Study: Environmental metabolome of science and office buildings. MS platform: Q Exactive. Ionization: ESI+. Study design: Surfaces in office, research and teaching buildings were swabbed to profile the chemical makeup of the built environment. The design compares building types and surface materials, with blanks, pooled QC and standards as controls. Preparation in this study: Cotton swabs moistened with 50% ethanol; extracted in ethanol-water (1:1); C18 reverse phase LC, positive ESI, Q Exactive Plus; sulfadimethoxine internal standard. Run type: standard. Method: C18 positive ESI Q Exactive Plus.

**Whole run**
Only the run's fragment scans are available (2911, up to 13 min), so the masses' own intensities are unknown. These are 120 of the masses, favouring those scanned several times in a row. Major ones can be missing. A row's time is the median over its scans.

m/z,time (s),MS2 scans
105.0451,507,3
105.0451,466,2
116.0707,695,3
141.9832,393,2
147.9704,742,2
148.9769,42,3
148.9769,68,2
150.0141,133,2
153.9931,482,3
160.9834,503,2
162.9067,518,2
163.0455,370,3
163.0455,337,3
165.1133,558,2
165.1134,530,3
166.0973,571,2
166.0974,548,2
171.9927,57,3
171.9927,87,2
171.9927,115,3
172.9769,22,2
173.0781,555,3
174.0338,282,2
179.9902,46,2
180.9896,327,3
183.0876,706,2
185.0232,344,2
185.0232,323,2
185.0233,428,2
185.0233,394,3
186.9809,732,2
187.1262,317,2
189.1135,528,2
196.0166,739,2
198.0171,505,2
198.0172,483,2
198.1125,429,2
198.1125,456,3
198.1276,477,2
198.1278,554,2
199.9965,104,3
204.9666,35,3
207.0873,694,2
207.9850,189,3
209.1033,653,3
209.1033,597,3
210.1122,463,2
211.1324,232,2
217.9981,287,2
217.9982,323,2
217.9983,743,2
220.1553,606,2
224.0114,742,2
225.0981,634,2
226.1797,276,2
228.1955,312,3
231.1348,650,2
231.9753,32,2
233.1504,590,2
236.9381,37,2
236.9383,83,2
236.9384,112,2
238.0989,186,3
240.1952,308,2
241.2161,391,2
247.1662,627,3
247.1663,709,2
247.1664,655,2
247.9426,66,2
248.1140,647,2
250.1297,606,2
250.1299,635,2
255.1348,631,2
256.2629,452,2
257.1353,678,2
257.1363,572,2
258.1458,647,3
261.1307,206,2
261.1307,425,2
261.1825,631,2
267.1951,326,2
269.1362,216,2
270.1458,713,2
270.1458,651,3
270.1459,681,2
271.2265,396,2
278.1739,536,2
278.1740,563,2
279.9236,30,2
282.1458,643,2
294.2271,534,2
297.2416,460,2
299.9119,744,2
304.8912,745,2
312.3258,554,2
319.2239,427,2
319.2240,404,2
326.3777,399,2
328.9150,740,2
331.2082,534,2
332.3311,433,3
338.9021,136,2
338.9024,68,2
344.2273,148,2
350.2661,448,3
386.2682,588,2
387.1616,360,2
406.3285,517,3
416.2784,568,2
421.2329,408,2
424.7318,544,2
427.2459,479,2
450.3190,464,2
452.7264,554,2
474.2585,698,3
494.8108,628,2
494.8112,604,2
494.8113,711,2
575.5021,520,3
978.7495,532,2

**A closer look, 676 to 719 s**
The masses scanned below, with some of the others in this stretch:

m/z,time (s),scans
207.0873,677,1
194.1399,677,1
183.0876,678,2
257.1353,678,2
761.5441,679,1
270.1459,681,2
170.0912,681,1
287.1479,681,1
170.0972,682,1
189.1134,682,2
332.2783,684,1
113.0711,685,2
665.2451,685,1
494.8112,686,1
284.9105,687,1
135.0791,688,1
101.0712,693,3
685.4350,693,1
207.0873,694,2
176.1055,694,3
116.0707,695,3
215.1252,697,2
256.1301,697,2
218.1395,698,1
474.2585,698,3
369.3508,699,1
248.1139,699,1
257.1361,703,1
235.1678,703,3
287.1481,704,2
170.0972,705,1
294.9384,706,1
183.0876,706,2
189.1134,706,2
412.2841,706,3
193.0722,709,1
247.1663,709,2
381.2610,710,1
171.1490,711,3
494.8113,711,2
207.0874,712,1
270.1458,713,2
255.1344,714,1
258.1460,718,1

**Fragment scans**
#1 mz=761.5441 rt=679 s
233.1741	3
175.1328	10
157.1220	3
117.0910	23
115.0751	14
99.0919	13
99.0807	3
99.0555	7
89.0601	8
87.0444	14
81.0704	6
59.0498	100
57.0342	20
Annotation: Small ions: 99.0919 C5H11N2+, 99.0555 C4H7N2O+, 89.0601 C4H9O2+, 87.0444 C4H7O2+, 81.0704 C6H9+, 59.0498 C3H7O+, 57.0342 C3H5O+.

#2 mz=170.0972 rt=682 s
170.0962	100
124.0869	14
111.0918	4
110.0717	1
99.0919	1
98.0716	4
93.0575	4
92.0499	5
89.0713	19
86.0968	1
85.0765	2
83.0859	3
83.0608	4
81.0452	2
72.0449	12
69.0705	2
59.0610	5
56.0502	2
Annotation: Best ion formula, uncertain: C12H12N+.

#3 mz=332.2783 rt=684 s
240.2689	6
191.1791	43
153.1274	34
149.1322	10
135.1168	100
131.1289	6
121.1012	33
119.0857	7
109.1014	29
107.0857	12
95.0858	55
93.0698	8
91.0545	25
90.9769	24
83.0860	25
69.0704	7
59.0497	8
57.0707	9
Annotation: Likely formula C18H34O4 ([M+NH4]+, ion C18H38NO4+). (p = 0.87).
Fragment ions: 57.0707 C4H9+ | 59.0497 C3H7O+ | 69.0704 C5H9+ | 83.0860 C6H11+ | 91.0545 C7H7+ | 93.0698 C7H9+ | 95.0858 C7H11+ | 107.0857 C8H11+ | 109.1014 C8H13+ | 119.0857 C9H11+ | 121.1012 C9H13+ | 135.1168 C10H15+ | 149.1322 C11H17+ | 153.1274 C10H17O+ | 240.2689 C16H34N+
Possible structures for C18H34O4 [M+NH4]+ (probability): CC(C)CC(C)(C#CC(C)(CC(C)C)OCCO)OCCO 18% | not listed 82%

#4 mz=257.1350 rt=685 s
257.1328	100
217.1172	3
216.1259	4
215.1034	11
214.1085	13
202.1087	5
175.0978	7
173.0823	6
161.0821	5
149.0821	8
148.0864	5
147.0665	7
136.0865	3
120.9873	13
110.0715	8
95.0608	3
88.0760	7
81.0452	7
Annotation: Small ions: 148.0864 C8H10N3+, 136.0865 C7H10N3+, 110.0715 C5H8N3+, 88.0760 C4H10NO+. Possible markers: 110.0715 (histidine immonium).

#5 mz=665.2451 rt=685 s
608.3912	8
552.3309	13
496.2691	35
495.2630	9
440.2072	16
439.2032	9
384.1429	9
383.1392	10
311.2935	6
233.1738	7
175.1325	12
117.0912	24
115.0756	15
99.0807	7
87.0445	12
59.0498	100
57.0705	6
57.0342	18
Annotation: Small ions: 117.0912 C6H13O2+, 115.0756 C6H11O2+, 99.0807 C6H11O+, 87.0445 C4H7O2+, 59.0498 C3H7O+, 57.0705 C4H9+, 57.0342 C3H5O+.

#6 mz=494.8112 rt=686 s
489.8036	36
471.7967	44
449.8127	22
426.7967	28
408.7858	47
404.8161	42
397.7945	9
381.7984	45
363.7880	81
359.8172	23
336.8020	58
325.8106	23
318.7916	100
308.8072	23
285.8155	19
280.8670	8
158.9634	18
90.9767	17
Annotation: Likely inorganic or metal-containing ion. (p = 0.80)

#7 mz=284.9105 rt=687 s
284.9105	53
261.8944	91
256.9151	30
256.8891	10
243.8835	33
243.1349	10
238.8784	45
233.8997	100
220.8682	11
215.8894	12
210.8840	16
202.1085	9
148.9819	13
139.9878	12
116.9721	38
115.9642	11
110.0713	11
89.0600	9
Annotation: Likely inorganic or metal-containing ion. (p = 0.80)

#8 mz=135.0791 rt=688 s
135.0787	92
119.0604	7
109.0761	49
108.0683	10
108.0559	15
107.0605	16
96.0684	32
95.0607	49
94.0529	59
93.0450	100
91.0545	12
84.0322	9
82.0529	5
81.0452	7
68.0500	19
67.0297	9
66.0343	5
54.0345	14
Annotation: Mass differences fit HCN to 108.0683. Small ions: 119.0604 C7H7N2+, 107.0605 C6H7N2+, 95.0607 C5H7N2+, 93.0450 C5H5N2+, 91.0545 C7H7+, 81.0452 C4H5N2+, 68.0500 C4H6N+, 67.0297 C3H3N2+, 66.0343 C4H4N+.

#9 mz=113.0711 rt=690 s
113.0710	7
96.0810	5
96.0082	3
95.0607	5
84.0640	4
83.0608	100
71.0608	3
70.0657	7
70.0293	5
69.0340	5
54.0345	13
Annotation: Likely formula C5H8N2O ([M+H]+, ion C5H9N2O+). (p = 0.86).
Fragment ions: 54.0345 C3H4N+ | 69.0340 C4H5O+ | 70.0293 C3H4NO+ | 70.0657 C4H8N+ | 83.0608 C4H7N2+ | 95.0607 C5H7N2+ | 113.0710 C5H9N2O+ precursor

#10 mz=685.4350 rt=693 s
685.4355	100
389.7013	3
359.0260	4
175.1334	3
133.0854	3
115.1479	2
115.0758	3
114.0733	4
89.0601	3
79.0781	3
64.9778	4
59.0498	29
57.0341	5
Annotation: [M+Na]+ of C42H63O4P, probably Tris(2,4-di-tert-butylphenyl)phosphate, CC(C)(C)c1ccc(OP(=O)(Oc2ccc(C(C)(C)C)cc2C(C)(C)C)Oc2ccc(C(C)(C)C)cc2C(C)(C)C)c(C(C)(C)C)c1. (p = 0.76). Likely class: Organic phosphoric acids and derivatives. Another ion of the same compound would help confirm this.
Fragment ions: 57.0341 C3H5O+ | 59.0498 C3H7O+ | 115.1479 C8H19+ | 685.4355 C42H63NaO4P+ precursor

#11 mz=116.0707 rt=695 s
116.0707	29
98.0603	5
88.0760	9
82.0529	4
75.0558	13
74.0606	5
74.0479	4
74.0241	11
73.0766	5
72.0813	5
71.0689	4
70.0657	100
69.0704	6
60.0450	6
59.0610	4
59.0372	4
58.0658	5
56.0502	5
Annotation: Tentatively Proline, O=C(O)C1CCCN1 (C5H9NO2, [M+H]+). (p = 0.64).
Fragment ions: 56.0502 C3H6N+ | 58.0658 C3H8N+ | 60.0450 C2H6NO+ | 70.0657 C4H8N+ | 72.0813 C4H10N+ | 74.0241 C2H4NO2+ | 74.0606 C3H8NO+ | 88.0760 C4H10NO+ | 98.0603 C5H8NO+ | 116.0707 C5H10NO2+ precursor
Possible structures for C5H9NO2 [M+H]+ (probability): Proline, O=C(O)C1CCCN1 64% | 2-(prop-1-enylamino)acetic acid, CC=CNCC(=O)O 5% | not listed 31%

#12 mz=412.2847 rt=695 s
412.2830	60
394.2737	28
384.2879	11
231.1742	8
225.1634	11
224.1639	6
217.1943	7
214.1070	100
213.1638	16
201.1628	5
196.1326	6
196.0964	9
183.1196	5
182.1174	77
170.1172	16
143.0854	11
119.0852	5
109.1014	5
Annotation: The ion is C26H38NO3+. (p = 0.99). Likely class: Prenol lipids.
Fragment ions: 109.1014 C8H13+ | 119.0852 C9H11+ | 143.0854 C11H11+ | 170.1172 C9H16NO2+ | 182.1174 C10H16NO2+ | 196.0964 C10H14NO3+ | 196.1326 C11H18NO2+ | 213.1638 C16H21+ | 224.1639 C13H22NO2+ | 225.1634 C17H21+ | 231.1742 C16H23O+ | 394.2737 C26H36NO2+ | 412.2830 C26H38NO3+ precursor

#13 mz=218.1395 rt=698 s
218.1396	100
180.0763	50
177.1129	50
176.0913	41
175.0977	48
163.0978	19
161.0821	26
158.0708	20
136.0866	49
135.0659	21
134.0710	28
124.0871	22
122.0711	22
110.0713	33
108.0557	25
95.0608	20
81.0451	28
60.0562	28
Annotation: Best ion formula, uncertain: C11H16N5+. A better scan would help confirm this. (p = 0.79).
Fragment ions: 81.0451 C4H5N2+ | 95.0608 C5H7N2+ | 108.0557 C5H6N3+ | 110.0713 C5H8N3+ | 122.0711 C6H8N3+ | 124.0871 C6H10N3+ | 134.0710 C7H8N3+ | 135.0659 C6H7N4+ | 136.0866 C7H10N3+ | 158.0708 C9H8N3+ | 161.0821 C8H9N4+ | 163.0978 C8H11N4+ | 175.0977 C9H11N4+ | 218.1396 C11H16N5+ precursor

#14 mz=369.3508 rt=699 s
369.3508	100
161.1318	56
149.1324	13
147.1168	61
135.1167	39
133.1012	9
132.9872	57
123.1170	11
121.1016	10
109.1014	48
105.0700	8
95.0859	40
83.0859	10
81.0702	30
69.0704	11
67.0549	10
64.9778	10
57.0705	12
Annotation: Tentatively 5-beta-cholestan-3-beta,6-beta-diol, CC(C)CCCC(C)C1CCC2C3CC(O)C4CC(O)CCC4(C)C3CCC12C or a related isomer (C27H48O2, [M+H-2H2O]+). (p = 0.66). Likely class: Steroids and steroid derivatives.
Fragment ions: 57.0705 C4H9+ | 67.0549 C5H7+ | 69.0704 C5H9+ | 81.0702 C6H9+ | 83.0859 C6H11+ | 95.0859 C7H11+ | 105.0700 C8H9+ | 109.1014 C8H13+ | 121.1016 C9H13+ | 123.1170 C9H15+ | 133.1012 C10H13+ | 135.1167 C10H15+ | 147.1168 C11H15+ | 149.1324 C11H17+ | 161.1318 C12H17+ | 369.3508 C27H45+ precursor

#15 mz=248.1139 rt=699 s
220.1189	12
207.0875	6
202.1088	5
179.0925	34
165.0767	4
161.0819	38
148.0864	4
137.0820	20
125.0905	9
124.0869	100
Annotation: Best ion formula, uncertain: C11H14N5O2+. (p = 0.61).
Fragment ions: 124.0869 C6H10N3+ | 137.0820 C6H9N4+ | 161.0819 C8H9N4+ | 165.0767 C7H9N4O+ | 179.0925 C8H11N4O+ | 202.1088 C10H12N5+ | 207.0875 C9H11N4O2+ | 220.1189 C10H14N5O+

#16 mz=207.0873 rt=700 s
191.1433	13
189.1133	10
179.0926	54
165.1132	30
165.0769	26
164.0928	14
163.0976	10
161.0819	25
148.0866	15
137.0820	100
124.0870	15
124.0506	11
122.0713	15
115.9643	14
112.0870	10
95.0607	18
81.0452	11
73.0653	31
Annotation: Best ion formula, uncertain: C9H11N4O2+. (p = 0.59).
Fragment ions: 81.0452 C4H5N2+ | 95.0607 C5H7N2+ | 122.0713 C6H8N3+ | 124.0506 C5H6N3O+ | 124.0870 C6H10N3+ | 137.0820 C6H9N4+ | 148.0866 C8H10N3+ | 161.0819 C8H9N4+ | 163.0976 C8H11N4+ | 165.0769 C7H9N4O+ | 179.0926 C8H11N4O+

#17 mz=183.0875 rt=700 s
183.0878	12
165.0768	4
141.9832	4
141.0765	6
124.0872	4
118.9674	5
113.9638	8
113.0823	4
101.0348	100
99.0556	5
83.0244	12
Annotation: Best ion formula, uncertain: C7H11N4O2+. (p = 0.56).
Fragment ions: 83.0244 C3H3N2O+ | 99.0556 C4H7N2O+ | 101.0348 C3H5N2O2+ | 141.0765 C5H9N4O+ | 183.0878 C7H11N4O2+ precursor

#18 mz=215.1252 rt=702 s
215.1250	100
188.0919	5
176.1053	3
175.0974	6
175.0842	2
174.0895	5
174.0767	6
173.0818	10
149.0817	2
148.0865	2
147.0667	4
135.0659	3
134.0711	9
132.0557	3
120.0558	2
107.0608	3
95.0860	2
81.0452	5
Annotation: Small ions: 148.0865 C8H10N3+, 134.0711 C7H8N3+, 120.0558 C6H6N3+, 107.0608 C6H7N2+, 81.0452 C4H5N2+.

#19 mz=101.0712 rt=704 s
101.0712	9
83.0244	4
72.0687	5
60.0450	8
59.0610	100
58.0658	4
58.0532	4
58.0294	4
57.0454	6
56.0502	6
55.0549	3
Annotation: Likely formula C4H8N2O ([M+H]+, ion C4H9N2O+). (p = 0.80).
Fragment ions: 56.0502 C3H6N+ | 57.0454 C2H5N2+ | 59.0610 C2H7N2+ | 60.0450 C2H6NO+ | 101.0712 C4H9N2O+ precursor

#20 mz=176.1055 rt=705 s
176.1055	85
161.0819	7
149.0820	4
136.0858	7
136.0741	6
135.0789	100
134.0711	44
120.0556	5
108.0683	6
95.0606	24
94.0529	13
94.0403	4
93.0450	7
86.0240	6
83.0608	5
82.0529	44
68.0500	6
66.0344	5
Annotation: Small ions: 134.0711 C7H8N3+, 120.0556 C6H6N3+, 68.0500 C4H6N+, 66.0344 C4H4N+.

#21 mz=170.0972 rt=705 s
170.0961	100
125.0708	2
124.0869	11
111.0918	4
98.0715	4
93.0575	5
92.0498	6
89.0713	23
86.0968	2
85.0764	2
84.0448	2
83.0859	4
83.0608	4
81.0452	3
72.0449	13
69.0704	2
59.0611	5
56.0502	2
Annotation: Best ion formula, uncertain: C12H12N+.

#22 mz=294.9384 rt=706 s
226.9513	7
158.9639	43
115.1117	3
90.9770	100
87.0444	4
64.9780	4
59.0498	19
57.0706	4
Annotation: Likely salt cluster ion. (p = 0.80)

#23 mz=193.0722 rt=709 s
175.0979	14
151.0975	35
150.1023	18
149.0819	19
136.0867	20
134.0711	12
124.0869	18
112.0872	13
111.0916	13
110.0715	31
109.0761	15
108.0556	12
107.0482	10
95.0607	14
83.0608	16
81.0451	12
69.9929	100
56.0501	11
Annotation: Best ion formula, uncertain: C8H9N4O2+. The call may need more than this one scan. (p = 0.80).
Fragment ions: 56.0501 C3H6N+ | 69.9929 C2NO2+ | 81.0451 C4H5N2+ | 83.0608 C4H7N2+ | 95.0607 C5H7N2+ | 107.0482 C5H5N3+• | 108.0556 C5H6N3+ | 109.0761 C6H9N2+ | 110.0715 C5H8N3+ | 134.0711 C7H8N3+ | 149.0819 C7H9N4+

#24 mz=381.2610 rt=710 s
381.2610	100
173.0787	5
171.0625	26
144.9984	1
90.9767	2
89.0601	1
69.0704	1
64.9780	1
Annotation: Best ion formula, uncertain: C20H38NaO5+. (p = 0.67).
Fragment ions: 171.0625 C6H12NaO4+ | 173.0787 C6H14NaO4+ | 381.2610 C20H38NaO5+ precursor

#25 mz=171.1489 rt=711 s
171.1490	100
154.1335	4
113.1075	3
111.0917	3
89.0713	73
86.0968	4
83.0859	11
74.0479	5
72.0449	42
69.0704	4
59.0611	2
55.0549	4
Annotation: Likely formula C9H18N2O ([M+H]+, ion C9H19N2O+). (p = 0.87).
Fragment ions: 55.0549 C4H7+ | 69.0704 C5H9+ | 72.0449 C3H6NO+ | 83.0859 C6H11+ | 86.0968 C5H12N+ | 89.0713 C3H9N2O+ | 111.0917 C6H11N2+ | 113.1075 C6H13N2+ | 171.1490 C9H19N2O+ precursor
Possible structures for C9H18N2O [M+H]+ (probability): 3-Cyclohexyl-1,1-dimethylurea, CN(C)C(=O)NC1CCCCC1 27% | not listed 73%

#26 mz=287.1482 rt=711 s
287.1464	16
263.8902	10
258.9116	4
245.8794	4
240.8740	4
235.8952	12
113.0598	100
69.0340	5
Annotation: Tentatively C=C(C)C(=O)OCCOCCOCCOC(=O)C(=C)C (C14H22O6, [M+H]+). A better scan would help confirm this. (p = 0.63).
Fragment ions: 69.0340 C4H5O+ | 113.0598 C6H9O2+ | 287.1464 C14H23O6+ precursor
Possible structures for C14H22O6 [M+H]+ (probability): C=C(C)C(=O)OCCOCCOCCOC(=O)C(=C)C 63% | not listed 37%

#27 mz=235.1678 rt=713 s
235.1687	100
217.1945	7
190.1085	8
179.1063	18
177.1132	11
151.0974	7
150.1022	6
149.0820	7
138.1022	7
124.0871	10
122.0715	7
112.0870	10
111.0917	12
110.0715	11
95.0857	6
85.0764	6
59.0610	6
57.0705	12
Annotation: Mass differences fit C4H8 to 179.1063. Small ions: 150.1022 C8H12N3+, 138.1022 C7H12N3+, 124.0871 C6H10N3+, 122.0715 C6H8N3+, 112.0870 C5H10N3+, 110.0715 C5H8N3+, 95.0857 C7H11+, 85.0764 C4H9N2+, 59.0610 C2H7N2+, 57.0705 C4H9+. Possible markers: 110.0715 (histidine immonium).

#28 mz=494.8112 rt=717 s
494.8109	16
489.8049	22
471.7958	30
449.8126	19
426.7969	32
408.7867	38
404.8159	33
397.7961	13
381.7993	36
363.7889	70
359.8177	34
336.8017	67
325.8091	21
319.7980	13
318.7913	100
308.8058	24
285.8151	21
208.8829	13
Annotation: Likely inorganic or metal-containing ion. (p = 0.80)

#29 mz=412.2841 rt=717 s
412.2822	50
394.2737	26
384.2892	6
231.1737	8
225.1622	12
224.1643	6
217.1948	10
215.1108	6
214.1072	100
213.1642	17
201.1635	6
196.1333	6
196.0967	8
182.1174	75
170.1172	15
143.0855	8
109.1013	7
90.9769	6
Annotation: Mass differences fit H2O to 394.2737. Candidate ion formulas, none certain: C19H43NO6P+ 0.66. The first would be C19H42NO6P as [M+H]+. If C19H43NO6P+: fragments: 394.2737 C19H41NO5P+, 384.2892 C18H43NO5P+, 231.1737 C16H23O+, 225.1622 C10H26O3P+, 224.1643 C13H22NO2+, 217.1948 C16H25+, 213.1642 C16H21+, 201.1635 C15H21+, 196.1333 C11H18NO2+, 196.0967 C10H14NO3+, 182.1174 C10H16NO2+, 170.1172 C9H16NO2+, 143.0855 C11H11+, 109.1013 C8H13+.

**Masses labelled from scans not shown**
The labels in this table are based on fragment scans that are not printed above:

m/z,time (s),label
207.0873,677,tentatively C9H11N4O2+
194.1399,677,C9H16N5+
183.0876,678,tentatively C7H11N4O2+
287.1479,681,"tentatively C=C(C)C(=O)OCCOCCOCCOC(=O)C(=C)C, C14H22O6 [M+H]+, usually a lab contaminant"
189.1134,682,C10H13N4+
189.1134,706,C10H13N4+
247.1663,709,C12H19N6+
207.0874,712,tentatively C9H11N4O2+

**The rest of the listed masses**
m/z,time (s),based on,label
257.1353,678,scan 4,not assigned
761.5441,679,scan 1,not assigned
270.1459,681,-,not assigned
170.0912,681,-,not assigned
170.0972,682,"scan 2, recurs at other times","tentatively C12H12N+ (perhaps background, or a peak's tail)"
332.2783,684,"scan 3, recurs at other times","probably C18H34O4 [M+NH4]+ (perhaps background, or a peak's tail)"
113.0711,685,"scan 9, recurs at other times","probably C5H8N2O [M+H]+ (perhaps background, or a peak's tail)"
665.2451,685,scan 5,not assigned
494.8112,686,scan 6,probably an inorganic or metal-containing ion
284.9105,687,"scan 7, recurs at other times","probably an inorganic or metal-containing ion (perhaps background, or a peak's tail)"
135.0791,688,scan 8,not assigned
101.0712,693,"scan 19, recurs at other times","probably C4H8N2O [M+H]+ (perhaps background, or a peak's tail)"
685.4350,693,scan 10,"likely Tris(2,4-di-tert-butylphenyl)phosphate, C42H63O4P [M+Na]+, usually a lab contaminant"
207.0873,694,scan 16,tentatively C9H11N4O2+
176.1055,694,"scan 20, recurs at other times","not assigned (perhaps background, or a peak's tail)"
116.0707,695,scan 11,"tentatively Proline, C5H9NO2 [M+H]+"
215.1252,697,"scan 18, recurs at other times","not assigned (perhaps background, or a peak's tail)"
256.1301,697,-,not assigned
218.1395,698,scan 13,tentatively C11H16N5+
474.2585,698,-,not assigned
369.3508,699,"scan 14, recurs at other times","tentatively 5-beta-cholestan-3-beta,6-beta-diol or an isomer, C27H48O2 [M+H-2H2O]+ (perhaps background, or a peak's tail)"
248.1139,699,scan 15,tentatively C11H14N5O2+
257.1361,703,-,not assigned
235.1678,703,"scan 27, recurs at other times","not assigned (perhaps background, or a peak's tail)"
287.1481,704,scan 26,"tentatively C=C(C)C(=O)OCCOCCOCCOC(=O)C(=C)C, C14H22O6 [M+H]+, usually a lab contaminant"
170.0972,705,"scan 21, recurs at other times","tentatively C12H12N+ (perhaps background, or a peak's tail)"
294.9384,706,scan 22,probably a salt cluster ion
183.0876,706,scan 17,tentatively C7H11N4O2+
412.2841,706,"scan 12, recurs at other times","C26H38NO3+ (perhaps background, or a peak's tail)"
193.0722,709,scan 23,tentatively C8H9N4O2+
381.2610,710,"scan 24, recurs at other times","tentatively C20H38NaO5+ (perhaps background, or a peak's tail)"
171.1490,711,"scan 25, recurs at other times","probably C9H18N2O [M+H]+ (perhaps background, or a peak's tail)"
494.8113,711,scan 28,probably an inorganic or metal-containing ion
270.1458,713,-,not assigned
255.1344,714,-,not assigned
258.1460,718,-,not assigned